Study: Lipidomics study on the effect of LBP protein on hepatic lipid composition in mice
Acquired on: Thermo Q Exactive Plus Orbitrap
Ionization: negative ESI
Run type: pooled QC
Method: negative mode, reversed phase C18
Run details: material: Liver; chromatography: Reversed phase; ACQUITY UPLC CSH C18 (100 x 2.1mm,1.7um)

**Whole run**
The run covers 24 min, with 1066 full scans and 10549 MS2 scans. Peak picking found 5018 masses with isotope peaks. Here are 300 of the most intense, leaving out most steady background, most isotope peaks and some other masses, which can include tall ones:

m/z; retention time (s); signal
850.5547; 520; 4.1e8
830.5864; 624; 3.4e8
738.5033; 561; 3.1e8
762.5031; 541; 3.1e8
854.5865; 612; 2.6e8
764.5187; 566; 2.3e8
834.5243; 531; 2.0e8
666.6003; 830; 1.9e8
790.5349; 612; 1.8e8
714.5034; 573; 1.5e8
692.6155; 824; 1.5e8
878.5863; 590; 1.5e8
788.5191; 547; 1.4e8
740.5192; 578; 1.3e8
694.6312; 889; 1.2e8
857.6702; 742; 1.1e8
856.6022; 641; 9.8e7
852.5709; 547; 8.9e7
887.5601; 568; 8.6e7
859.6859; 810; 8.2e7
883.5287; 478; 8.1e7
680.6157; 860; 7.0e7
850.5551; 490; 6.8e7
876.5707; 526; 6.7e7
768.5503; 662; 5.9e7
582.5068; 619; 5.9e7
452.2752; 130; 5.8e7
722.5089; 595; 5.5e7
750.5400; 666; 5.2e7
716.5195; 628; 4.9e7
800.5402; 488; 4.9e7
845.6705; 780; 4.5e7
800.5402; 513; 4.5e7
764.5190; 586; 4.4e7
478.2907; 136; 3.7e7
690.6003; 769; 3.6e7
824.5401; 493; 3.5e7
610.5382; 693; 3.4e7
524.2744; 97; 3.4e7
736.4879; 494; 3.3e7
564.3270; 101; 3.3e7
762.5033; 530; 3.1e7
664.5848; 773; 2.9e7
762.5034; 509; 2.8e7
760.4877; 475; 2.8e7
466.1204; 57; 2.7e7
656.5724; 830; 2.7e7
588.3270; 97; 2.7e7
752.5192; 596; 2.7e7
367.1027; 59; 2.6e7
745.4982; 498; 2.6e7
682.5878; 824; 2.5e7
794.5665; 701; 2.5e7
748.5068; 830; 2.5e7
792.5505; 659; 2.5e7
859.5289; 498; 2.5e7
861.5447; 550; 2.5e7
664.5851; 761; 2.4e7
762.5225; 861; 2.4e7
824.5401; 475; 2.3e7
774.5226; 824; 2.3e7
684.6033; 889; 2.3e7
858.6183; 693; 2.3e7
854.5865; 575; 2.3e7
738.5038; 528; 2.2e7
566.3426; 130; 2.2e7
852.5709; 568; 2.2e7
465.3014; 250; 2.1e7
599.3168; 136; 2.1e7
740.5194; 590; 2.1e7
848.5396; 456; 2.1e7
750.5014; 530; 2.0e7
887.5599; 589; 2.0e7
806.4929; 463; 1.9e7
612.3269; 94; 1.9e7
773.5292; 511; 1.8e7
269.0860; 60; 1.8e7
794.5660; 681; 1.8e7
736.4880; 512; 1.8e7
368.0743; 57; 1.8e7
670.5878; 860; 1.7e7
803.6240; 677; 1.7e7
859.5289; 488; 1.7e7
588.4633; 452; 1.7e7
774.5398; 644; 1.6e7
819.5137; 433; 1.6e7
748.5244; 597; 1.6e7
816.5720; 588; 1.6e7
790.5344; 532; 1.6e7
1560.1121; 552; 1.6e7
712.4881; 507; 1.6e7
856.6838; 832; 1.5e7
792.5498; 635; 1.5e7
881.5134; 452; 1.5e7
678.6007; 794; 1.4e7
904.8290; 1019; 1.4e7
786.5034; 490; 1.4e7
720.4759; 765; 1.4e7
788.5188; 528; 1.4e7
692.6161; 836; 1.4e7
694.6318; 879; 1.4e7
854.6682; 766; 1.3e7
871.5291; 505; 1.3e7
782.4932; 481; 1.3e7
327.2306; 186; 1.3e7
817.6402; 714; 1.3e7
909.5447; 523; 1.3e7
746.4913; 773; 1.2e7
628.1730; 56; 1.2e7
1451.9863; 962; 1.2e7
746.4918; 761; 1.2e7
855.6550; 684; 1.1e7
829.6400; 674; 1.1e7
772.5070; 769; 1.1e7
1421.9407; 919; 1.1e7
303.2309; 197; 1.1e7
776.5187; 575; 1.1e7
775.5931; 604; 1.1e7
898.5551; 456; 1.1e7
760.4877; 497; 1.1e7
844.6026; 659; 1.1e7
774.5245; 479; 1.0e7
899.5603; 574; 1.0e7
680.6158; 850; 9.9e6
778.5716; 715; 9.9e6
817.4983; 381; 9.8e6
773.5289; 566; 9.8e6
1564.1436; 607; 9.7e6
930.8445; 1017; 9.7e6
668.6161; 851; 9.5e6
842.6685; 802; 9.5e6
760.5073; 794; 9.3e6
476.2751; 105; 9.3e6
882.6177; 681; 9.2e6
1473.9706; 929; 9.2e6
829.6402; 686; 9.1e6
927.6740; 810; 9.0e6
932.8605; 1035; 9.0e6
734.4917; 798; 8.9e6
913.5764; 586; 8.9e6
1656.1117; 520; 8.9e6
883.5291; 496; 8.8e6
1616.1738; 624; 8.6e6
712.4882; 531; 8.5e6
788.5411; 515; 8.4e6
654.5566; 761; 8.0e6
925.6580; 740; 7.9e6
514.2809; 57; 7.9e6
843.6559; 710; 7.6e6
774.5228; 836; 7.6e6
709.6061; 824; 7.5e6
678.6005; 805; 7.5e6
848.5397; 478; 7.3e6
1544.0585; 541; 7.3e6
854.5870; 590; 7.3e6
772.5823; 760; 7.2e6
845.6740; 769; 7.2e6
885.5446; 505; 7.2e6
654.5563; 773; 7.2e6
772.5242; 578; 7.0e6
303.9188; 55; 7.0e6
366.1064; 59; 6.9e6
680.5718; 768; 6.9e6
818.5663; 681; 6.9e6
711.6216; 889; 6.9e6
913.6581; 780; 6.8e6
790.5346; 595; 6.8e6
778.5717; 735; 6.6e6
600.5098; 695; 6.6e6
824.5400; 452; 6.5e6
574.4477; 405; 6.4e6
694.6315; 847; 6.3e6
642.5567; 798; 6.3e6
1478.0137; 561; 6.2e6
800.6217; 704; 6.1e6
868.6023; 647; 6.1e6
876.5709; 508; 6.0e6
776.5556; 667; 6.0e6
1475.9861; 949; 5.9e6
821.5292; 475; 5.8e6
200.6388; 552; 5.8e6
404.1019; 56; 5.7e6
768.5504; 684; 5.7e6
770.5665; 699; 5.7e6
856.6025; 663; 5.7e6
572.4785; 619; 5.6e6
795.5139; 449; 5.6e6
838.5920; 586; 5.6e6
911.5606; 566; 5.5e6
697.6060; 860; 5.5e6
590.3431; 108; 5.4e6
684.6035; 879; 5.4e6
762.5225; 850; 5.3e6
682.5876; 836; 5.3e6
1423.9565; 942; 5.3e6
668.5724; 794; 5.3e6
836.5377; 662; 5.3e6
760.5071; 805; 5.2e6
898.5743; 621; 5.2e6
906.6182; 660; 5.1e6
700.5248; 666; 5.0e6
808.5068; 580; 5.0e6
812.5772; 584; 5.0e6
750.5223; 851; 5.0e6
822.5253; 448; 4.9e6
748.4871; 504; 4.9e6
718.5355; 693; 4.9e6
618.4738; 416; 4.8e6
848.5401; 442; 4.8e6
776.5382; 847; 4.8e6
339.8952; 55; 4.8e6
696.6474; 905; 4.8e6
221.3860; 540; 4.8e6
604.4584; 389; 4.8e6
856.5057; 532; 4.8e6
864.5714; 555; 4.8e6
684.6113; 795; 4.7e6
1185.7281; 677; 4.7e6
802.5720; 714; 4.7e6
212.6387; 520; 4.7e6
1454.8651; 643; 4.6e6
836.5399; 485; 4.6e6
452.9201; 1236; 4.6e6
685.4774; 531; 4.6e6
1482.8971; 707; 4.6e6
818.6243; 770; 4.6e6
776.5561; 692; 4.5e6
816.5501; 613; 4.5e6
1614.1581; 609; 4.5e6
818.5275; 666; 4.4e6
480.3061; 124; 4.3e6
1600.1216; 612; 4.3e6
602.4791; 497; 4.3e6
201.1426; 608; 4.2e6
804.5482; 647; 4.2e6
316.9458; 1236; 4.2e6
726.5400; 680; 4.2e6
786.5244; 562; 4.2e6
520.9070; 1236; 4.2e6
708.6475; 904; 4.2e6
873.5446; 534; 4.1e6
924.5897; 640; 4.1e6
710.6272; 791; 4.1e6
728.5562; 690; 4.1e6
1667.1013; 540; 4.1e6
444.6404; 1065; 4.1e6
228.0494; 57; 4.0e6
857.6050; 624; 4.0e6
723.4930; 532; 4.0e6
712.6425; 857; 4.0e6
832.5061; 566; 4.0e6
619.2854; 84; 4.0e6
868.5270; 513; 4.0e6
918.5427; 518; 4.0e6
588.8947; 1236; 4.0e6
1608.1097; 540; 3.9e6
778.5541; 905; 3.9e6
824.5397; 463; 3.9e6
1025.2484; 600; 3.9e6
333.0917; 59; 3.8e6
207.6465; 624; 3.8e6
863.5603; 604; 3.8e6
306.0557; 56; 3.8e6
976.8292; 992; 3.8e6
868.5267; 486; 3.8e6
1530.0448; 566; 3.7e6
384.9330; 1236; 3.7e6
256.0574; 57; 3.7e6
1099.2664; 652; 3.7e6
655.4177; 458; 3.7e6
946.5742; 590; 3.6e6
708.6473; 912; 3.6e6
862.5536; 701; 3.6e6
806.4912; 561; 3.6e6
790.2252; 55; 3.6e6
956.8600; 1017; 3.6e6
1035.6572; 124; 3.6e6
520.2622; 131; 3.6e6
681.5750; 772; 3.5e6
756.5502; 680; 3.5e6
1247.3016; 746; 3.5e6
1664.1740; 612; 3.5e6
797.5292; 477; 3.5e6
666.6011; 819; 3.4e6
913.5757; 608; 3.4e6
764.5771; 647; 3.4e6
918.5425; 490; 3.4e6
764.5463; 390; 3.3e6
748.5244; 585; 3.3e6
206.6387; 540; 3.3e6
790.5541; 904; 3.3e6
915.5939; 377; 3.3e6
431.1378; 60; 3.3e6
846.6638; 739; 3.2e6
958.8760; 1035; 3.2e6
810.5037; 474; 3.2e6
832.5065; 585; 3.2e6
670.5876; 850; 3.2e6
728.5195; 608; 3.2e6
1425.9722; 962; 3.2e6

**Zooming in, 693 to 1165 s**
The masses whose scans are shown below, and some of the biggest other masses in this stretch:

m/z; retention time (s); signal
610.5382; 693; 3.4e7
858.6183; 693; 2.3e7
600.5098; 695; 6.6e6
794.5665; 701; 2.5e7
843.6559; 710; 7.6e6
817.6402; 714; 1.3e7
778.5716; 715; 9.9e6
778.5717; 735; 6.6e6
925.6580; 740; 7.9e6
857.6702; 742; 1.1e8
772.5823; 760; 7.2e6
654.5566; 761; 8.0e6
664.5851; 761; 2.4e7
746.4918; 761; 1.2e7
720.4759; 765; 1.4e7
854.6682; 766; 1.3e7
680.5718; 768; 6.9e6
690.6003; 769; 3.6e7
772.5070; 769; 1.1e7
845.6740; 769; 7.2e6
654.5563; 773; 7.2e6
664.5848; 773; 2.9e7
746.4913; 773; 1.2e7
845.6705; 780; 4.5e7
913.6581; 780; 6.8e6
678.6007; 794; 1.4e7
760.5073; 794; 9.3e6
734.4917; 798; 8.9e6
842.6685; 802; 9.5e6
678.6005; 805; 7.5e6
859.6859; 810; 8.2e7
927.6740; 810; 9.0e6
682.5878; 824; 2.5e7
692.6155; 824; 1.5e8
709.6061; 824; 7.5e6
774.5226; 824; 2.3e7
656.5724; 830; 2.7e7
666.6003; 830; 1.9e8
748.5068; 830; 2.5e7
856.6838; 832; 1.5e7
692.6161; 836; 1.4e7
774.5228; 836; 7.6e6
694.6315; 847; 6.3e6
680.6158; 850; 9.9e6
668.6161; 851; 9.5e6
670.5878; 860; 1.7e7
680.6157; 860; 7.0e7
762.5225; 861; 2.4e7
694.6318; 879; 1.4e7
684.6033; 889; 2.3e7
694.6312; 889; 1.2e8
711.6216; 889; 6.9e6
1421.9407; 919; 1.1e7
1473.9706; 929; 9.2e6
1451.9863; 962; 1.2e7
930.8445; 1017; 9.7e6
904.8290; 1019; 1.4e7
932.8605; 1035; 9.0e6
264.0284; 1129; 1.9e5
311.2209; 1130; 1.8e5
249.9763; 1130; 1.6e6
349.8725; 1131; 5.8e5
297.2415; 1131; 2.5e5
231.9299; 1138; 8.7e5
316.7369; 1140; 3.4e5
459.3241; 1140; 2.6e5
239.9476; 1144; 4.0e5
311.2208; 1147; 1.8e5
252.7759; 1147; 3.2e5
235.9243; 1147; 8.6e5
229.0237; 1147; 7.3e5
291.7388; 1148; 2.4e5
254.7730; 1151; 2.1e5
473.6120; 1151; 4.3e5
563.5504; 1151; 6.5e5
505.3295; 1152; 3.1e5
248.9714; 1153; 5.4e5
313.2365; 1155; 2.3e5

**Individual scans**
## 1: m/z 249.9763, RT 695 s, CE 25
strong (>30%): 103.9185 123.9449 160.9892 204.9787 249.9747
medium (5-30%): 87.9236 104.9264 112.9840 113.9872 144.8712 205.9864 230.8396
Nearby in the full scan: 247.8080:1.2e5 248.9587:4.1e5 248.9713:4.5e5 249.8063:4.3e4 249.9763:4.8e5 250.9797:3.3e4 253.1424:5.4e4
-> Likely inorganic or metal-containing ion. (p = 0.80)

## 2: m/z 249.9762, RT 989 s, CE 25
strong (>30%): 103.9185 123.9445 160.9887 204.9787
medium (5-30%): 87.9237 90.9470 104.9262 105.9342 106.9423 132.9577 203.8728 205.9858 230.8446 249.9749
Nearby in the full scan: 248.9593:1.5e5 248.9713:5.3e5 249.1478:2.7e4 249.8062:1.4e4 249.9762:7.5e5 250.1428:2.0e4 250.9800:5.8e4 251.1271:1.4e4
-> Likely inorganic or metal-containing ion. (p = 0.80)

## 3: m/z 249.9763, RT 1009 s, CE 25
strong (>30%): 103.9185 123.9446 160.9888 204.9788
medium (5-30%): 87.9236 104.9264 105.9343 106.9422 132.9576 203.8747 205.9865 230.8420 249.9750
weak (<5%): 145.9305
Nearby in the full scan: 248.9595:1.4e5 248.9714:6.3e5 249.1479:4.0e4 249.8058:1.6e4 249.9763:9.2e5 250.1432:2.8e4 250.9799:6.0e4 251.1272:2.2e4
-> Likely inorganic or metal-containing ion. (p = 0.80)

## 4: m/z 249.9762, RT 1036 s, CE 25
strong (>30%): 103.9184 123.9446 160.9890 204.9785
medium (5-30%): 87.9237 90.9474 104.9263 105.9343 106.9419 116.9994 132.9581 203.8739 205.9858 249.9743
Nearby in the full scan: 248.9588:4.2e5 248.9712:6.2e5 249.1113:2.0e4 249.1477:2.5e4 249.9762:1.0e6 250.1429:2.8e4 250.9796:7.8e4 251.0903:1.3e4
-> Likely inorganic or metal-containing ion. (p = 0.80)

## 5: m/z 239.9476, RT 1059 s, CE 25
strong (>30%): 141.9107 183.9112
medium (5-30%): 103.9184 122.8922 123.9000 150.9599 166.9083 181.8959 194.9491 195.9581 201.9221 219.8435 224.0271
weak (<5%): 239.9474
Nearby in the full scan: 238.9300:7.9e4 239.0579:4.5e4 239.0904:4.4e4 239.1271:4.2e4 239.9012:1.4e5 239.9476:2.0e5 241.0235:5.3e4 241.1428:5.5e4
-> Likely inorganic or metal-containing ion. (p = 0.80)

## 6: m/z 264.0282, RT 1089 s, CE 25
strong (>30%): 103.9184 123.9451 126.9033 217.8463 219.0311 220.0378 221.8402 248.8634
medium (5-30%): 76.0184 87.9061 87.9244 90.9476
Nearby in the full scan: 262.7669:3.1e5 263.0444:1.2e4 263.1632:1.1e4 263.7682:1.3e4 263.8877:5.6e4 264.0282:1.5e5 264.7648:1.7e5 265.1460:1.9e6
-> Likely inorganic or metal-containing ion. (p = 0.80)

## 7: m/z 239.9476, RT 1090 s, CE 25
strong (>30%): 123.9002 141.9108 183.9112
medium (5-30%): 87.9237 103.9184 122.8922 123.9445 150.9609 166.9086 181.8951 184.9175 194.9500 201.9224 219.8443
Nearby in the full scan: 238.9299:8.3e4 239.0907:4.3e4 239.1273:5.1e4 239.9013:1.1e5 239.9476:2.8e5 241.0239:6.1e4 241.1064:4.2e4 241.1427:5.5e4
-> Likely inorganic or metal-containing ion. (p = 0.80)

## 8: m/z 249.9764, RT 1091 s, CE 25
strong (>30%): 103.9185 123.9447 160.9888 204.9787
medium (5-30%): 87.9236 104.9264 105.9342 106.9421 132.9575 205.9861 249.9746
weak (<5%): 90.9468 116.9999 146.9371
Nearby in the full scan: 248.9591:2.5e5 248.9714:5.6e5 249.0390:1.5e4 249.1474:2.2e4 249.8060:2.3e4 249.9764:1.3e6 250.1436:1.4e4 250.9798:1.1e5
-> Likely inorganic or metal-containing ion. (p = 0.80)

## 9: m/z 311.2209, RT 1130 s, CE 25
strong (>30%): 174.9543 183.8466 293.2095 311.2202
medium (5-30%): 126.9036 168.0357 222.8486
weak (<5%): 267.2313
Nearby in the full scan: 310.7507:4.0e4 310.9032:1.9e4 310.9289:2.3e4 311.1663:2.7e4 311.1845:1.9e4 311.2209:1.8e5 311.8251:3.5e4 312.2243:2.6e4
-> Tentative composition C18H31O4-.

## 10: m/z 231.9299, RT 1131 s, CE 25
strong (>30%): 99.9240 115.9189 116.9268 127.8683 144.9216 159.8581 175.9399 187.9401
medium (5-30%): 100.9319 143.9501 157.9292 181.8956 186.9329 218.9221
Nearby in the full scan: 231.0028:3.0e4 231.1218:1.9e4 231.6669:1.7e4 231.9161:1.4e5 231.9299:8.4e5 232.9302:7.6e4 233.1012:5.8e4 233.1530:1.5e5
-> Likely inorganic or metal-containing ion. (p = 0.80)

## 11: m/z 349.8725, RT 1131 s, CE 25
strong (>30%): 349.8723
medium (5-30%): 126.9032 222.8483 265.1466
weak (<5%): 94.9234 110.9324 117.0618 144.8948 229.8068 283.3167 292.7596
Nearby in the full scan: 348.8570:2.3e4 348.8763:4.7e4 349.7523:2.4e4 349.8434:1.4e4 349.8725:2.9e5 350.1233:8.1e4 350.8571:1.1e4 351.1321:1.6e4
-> Likely inorganic or metal-containing ion. (p = 0.80)

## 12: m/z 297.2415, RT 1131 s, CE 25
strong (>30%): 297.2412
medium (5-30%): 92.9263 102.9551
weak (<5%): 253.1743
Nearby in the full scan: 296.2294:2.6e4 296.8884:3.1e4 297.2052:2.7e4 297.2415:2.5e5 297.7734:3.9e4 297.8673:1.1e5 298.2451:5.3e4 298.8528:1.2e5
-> Tentative composition C18H33O3-.

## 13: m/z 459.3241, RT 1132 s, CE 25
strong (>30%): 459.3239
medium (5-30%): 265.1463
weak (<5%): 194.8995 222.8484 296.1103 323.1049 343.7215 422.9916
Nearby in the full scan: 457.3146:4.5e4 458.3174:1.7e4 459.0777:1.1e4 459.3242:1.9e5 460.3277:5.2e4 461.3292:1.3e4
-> Tentative composition C32H43O2-. This ion alone may not settle the call.

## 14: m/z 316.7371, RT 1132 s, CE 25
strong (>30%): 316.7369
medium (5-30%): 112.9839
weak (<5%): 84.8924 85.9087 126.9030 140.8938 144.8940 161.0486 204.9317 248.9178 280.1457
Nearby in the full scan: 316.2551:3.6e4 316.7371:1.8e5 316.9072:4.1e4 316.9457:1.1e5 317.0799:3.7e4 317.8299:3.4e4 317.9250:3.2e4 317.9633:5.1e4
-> Likely inorganic or metal-containing ion. (p = 0.65) The spectrum may be mixed.

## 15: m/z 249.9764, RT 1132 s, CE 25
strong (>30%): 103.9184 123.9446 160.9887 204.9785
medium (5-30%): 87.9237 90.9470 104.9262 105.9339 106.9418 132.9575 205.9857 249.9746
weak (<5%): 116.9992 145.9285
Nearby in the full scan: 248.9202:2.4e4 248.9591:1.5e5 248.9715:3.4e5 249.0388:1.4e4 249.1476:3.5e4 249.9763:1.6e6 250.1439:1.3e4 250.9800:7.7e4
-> Likely inorganic or metal-containing ion. (p = 0.80)

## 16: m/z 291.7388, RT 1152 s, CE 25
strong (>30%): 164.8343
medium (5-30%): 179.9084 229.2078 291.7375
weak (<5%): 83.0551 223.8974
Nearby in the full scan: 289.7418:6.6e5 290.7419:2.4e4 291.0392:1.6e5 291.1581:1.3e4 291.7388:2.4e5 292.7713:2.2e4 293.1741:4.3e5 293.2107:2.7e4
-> Likely inorganic or metal-containing ion. (p = 0.65)

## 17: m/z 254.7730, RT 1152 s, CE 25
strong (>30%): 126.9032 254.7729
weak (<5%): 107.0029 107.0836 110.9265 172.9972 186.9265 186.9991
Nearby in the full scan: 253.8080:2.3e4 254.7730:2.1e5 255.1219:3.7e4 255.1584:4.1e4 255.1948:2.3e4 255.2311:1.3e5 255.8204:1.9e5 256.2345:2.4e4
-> Likely inorganic or metal-containing ion. (p = 0.80) The spectrum may be mixed.

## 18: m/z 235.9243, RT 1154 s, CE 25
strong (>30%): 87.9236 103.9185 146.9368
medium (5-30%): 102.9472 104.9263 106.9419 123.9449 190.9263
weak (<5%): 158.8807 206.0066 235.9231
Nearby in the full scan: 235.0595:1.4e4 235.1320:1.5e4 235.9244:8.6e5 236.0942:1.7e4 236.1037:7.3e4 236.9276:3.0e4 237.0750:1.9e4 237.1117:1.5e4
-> Likely inorganic or metal-containing ion. (p = 0.80)

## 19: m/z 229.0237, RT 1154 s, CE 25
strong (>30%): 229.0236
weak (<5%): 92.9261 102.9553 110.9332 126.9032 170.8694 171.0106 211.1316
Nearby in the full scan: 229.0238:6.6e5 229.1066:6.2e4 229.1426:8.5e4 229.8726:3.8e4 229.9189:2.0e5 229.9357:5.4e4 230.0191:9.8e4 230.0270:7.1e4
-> Likely inorganic or metal-containing ion. (p = 0.80)

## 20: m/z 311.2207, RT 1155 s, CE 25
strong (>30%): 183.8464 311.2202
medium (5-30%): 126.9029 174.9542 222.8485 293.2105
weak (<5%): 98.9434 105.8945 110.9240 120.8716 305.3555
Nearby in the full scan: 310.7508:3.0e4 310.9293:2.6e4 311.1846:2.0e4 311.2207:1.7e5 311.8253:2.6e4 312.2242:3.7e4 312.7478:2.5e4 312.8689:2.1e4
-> Tentative composition C18H31O4-. The call may need more than this one scan.

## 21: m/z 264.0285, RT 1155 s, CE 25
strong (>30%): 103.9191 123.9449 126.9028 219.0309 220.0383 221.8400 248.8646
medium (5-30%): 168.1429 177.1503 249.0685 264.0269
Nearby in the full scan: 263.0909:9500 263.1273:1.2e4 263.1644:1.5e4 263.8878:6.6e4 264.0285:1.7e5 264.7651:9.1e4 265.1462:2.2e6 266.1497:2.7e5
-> Likely inorganic or metal-containing ion. (p = 0.80)

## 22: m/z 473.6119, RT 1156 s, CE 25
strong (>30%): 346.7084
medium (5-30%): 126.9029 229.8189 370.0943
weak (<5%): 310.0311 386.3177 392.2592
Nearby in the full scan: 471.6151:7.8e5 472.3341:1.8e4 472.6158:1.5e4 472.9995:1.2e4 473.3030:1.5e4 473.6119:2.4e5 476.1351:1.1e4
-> Likely inorganic or metal-containing ion. (p = 0.65)

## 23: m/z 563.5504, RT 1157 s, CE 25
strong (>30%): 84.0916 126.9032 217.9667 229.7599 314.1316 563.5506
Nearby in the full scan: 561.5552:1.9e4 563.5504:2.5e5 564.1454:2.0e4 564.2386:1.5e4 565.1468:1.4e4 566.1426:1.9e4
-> Likely inorganic or metal-containing ion. (p = 0.65)

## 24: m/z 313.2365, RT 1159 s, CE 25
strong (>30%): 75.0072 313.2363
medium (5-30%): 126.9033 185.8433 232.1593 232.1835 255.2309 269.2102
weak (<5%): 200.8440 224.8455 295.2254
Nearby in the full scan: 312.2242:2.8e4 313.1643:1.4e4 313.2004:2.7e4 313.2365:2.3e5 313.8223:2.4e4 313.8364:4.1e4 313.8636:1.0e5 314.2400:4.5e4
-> Tentative composition C18H33O4-. A better scan would help confirm this. (p = 0.78).
Fragment ions:
  75.0072 = C2H3O3-
  255.2309 = C16H31O2- (C2H2O2 lost)
  269.2102 = C16H29O3- (C2H4O lost)
  295.2254 = C18H31O3- (H2O lost)
  313.2363 = precursor

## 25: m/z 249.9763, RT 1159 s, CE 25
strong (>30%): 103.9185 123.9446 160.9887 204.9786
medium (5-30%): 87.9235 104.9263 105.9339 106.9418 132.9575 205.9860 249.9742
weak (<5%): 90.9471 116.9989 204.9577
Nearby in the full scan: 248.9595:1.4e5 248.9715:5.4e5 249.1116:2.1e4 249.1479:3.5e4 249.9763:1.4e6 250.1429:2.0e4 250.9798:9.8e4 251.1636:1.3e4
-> Likely inorganic or metal-containing ion. (p = 0.80)

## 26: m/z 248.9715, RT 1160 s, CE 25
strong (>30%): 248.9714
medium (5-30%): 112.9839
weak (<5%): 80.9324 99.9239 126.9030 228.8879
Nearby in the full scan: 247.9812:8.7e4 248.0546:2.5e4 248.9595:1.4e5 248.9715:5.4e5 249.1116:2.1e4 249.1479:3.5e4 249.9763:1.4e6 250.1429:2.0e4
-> Likely inorganic or metal-containing ion. (p = 0.80)

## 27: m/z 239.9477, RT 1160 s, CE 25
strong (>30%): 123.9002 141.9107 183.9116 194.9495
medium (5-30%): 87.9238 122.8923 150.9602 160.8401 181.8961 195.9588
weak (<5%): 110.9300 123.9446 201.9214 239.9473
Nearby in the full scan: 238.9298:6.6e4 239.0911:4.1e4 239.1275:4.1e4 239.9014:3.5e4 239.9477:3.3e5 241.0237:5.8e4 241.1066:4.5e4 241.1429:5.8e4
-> Likely inorganic or metal-containing ion. (p = 0.80)

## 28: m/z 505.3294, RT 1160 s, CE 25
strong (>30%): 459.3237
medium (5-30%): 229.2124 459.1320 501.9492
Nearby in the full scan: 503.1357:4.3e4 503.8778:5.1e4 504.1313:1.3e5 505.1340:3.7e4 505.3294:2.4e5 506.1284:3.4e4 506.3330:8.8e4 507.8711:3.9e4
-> Tentative composition C33H45O4-. (p = 0.90). Likely class: Prenol lipids.
Fragment ions:
  459.3237 = C32H43O2- (CH2O2 lost)

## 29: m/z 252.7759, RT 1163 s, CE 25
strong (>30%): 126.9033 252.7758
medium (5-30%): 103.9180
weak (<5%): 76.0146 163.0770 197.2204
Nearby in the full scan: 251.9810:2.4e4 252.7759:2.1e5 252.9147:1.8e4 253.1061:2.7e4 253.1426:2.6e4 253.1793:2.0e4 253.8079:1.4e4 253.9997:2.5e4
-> Likely inorganic or metal-containing ion. (p = 0.65)

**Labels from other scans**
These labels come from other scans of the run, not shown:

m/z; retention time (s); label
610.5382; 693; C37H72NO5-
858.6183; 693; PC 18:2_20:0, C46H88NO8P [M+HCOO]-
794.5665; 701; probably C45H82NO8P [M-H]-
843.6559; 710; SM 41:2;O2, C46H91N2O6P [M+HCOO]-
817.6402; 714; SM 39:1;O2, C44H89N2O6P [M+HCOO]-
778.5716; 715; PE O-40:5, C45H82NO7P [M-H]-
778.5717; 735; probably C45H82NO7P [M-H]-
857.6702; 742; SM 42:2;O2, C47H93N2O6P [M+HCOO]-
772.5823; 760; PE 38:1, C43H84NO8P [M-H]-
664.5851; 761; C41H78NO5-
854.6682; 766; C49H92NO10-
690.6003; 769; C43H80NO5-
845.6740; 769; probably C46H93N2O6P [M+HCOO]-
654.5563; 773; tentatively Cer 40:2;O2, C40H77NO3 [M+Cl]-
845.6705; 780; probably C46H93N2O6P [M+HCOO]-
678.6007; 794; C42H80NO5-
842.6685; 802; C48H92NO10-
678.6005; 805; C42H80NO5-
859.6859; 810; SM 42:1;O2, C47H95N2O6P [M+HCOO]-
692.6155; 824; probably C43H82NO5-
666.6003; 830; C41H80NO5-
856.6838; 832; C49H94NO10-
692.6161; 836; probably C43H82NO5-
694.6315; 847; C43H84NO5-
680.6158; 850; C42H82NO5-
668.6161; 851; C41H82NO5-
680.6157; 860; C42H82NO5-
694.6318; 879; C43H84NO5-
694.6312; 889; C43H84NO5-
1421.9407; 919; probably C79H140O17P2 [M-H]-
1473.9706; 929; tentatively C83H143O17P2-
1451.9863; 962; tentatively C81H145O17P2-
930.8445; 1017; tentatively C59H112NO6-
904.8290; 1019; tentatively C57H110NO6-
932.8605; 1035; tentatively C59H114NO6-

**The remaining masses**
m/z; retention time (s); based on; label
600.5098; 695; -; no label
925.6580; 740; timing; probably [M+HCOO+HCOONa]- of the molecule that gives 857.6702 (SM 42:2;O2)
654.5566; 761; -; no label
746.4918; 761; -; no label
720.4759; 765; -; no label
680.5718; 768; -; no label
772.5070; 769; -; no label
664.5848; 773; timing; probably [M+HCOO]- of the molecule that gives 654.5563 (tentatively Cer 40:2;O2)
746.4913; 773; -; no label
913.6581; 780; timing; probably [M+HCOO+HCOONa]- of the molecule that gives 845.6705 (C46H93N2O6P)
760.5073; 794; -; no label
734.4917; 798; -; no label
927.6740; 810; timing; probably [M+HCOO+HCOONa]- of the molecule that gives 859.6859 (SM 42:1;O2)
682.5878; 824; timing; probably [M+Cl]- of the molecule that gives 692.6155 (C42H81NO3)
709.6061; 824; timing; probably [M+NO3]- of the molecule that gives 692.6155 (C42H81NO3)
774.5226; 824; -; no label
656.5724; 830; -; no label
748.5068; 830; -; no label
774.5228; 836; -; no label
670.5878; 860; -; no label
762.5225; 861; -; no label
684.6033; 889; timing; probably [M+Cl]- of the molecule that gives 694.6312 (C42H83NO3)
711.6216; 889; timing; probably [M+NO3]- of the molecule that gives 694.6312 (C42H83NO3)
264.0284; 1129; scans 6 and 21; probably an inorganic or metal-containing ion
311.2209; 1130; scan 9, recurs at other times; tentatively C18H31O4- (perhaps background, or a peak's tail)
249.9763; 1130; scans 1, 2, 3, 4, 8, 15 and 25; probably an inorganic or metal-containing ion
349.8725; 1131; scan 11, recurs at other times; probably an inorganic or metal-containing ion (perhaps background, or a peak's tail)
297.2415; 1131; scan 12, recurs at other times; tentatively C18H33O3- (perhaps background, or a peak's tail)
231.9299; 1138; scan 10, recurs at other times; probably an inorganic or metal-containing ion (perhaps background, or a peak's tail)
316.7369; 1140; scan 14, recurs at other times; probably an inorganic or metal-containing ion (perhaps background, or a peak's tail)
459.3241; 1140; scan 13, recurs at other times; tentatively C32H43O2- (perhaps background, or a peak's tail)
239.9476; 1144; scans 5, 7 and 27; probably an inorganic or metal-containing ion
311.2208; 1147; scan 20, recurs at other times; tentatively C18H31O4- (perhaps background, or a peak's tail)
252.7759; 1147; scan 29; probably an inorganic or metal-containing ion
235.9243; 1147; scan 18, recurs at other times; probably an inorganic or metal-containing ion (perhaps background, or a peak's tail)
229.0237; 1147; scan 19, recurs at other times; probably an inorganic or metal-containing ion (perhaps background, or a peak's tail)
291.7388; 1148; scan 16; probably an inorganic or metal-containing ion
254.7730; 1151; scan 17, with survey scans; probably an isotope peak of 252.7759
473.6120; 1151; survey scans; probably an isotope peak of 471.6149
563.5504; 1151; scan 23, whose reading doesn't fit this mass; no label
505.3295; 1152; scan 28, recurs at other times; tentatively C33H45O4- (perhaps background, or a peak's tail)
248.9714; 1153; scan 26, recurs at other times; probably an inorganic or metal-containing ion (perhaps background, or a peak's tail)
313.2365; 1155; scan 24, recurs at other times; tentatively C18H33O4- (perhaps background, or a peak's tail)

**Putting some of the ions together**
- At 742 s, 2 masses probably come from one molecule, SM 42:2;O2 (C47H93N2O6P): 857.6702 [M+HCOO]- and 925.6580 [M+HCOO+HCOONa]-.
- At 773 s, 2 masses probably come from one molecule, tentatively Cer 40:2;O2 (C40H77NO3): 654.5563 [M+Cl]- and 664.5848 [M+HCOO]-.
- At 780 s, 2 masses probably come from one molecule, C46H93N2O6P: 845.6705 [M+HCOO]- and 913.6581 [M+HCOO+HCOONa]-.
- At 810 s, 2 masses probably come from one molecule, SM 42:1;O2 (C47H95N2O6P): 859.6859 [M+HCOO]- and 927.6740 [M+HCOO+HCOONa]-.
- At 824 s, 3 masses probably come from one molecule, C42H81NO3: 692.6155 [M+HCOO]-, 682.5878 [M+Cl]- and 709.6061 [M+NO3]-.
- At 889 s, 3 masses probably come from one molecule, C42H83NO3: 694.6312 [M+HCOO]-, 684.6033 [M+Cl]- and 711.6216 [M+NO3]-.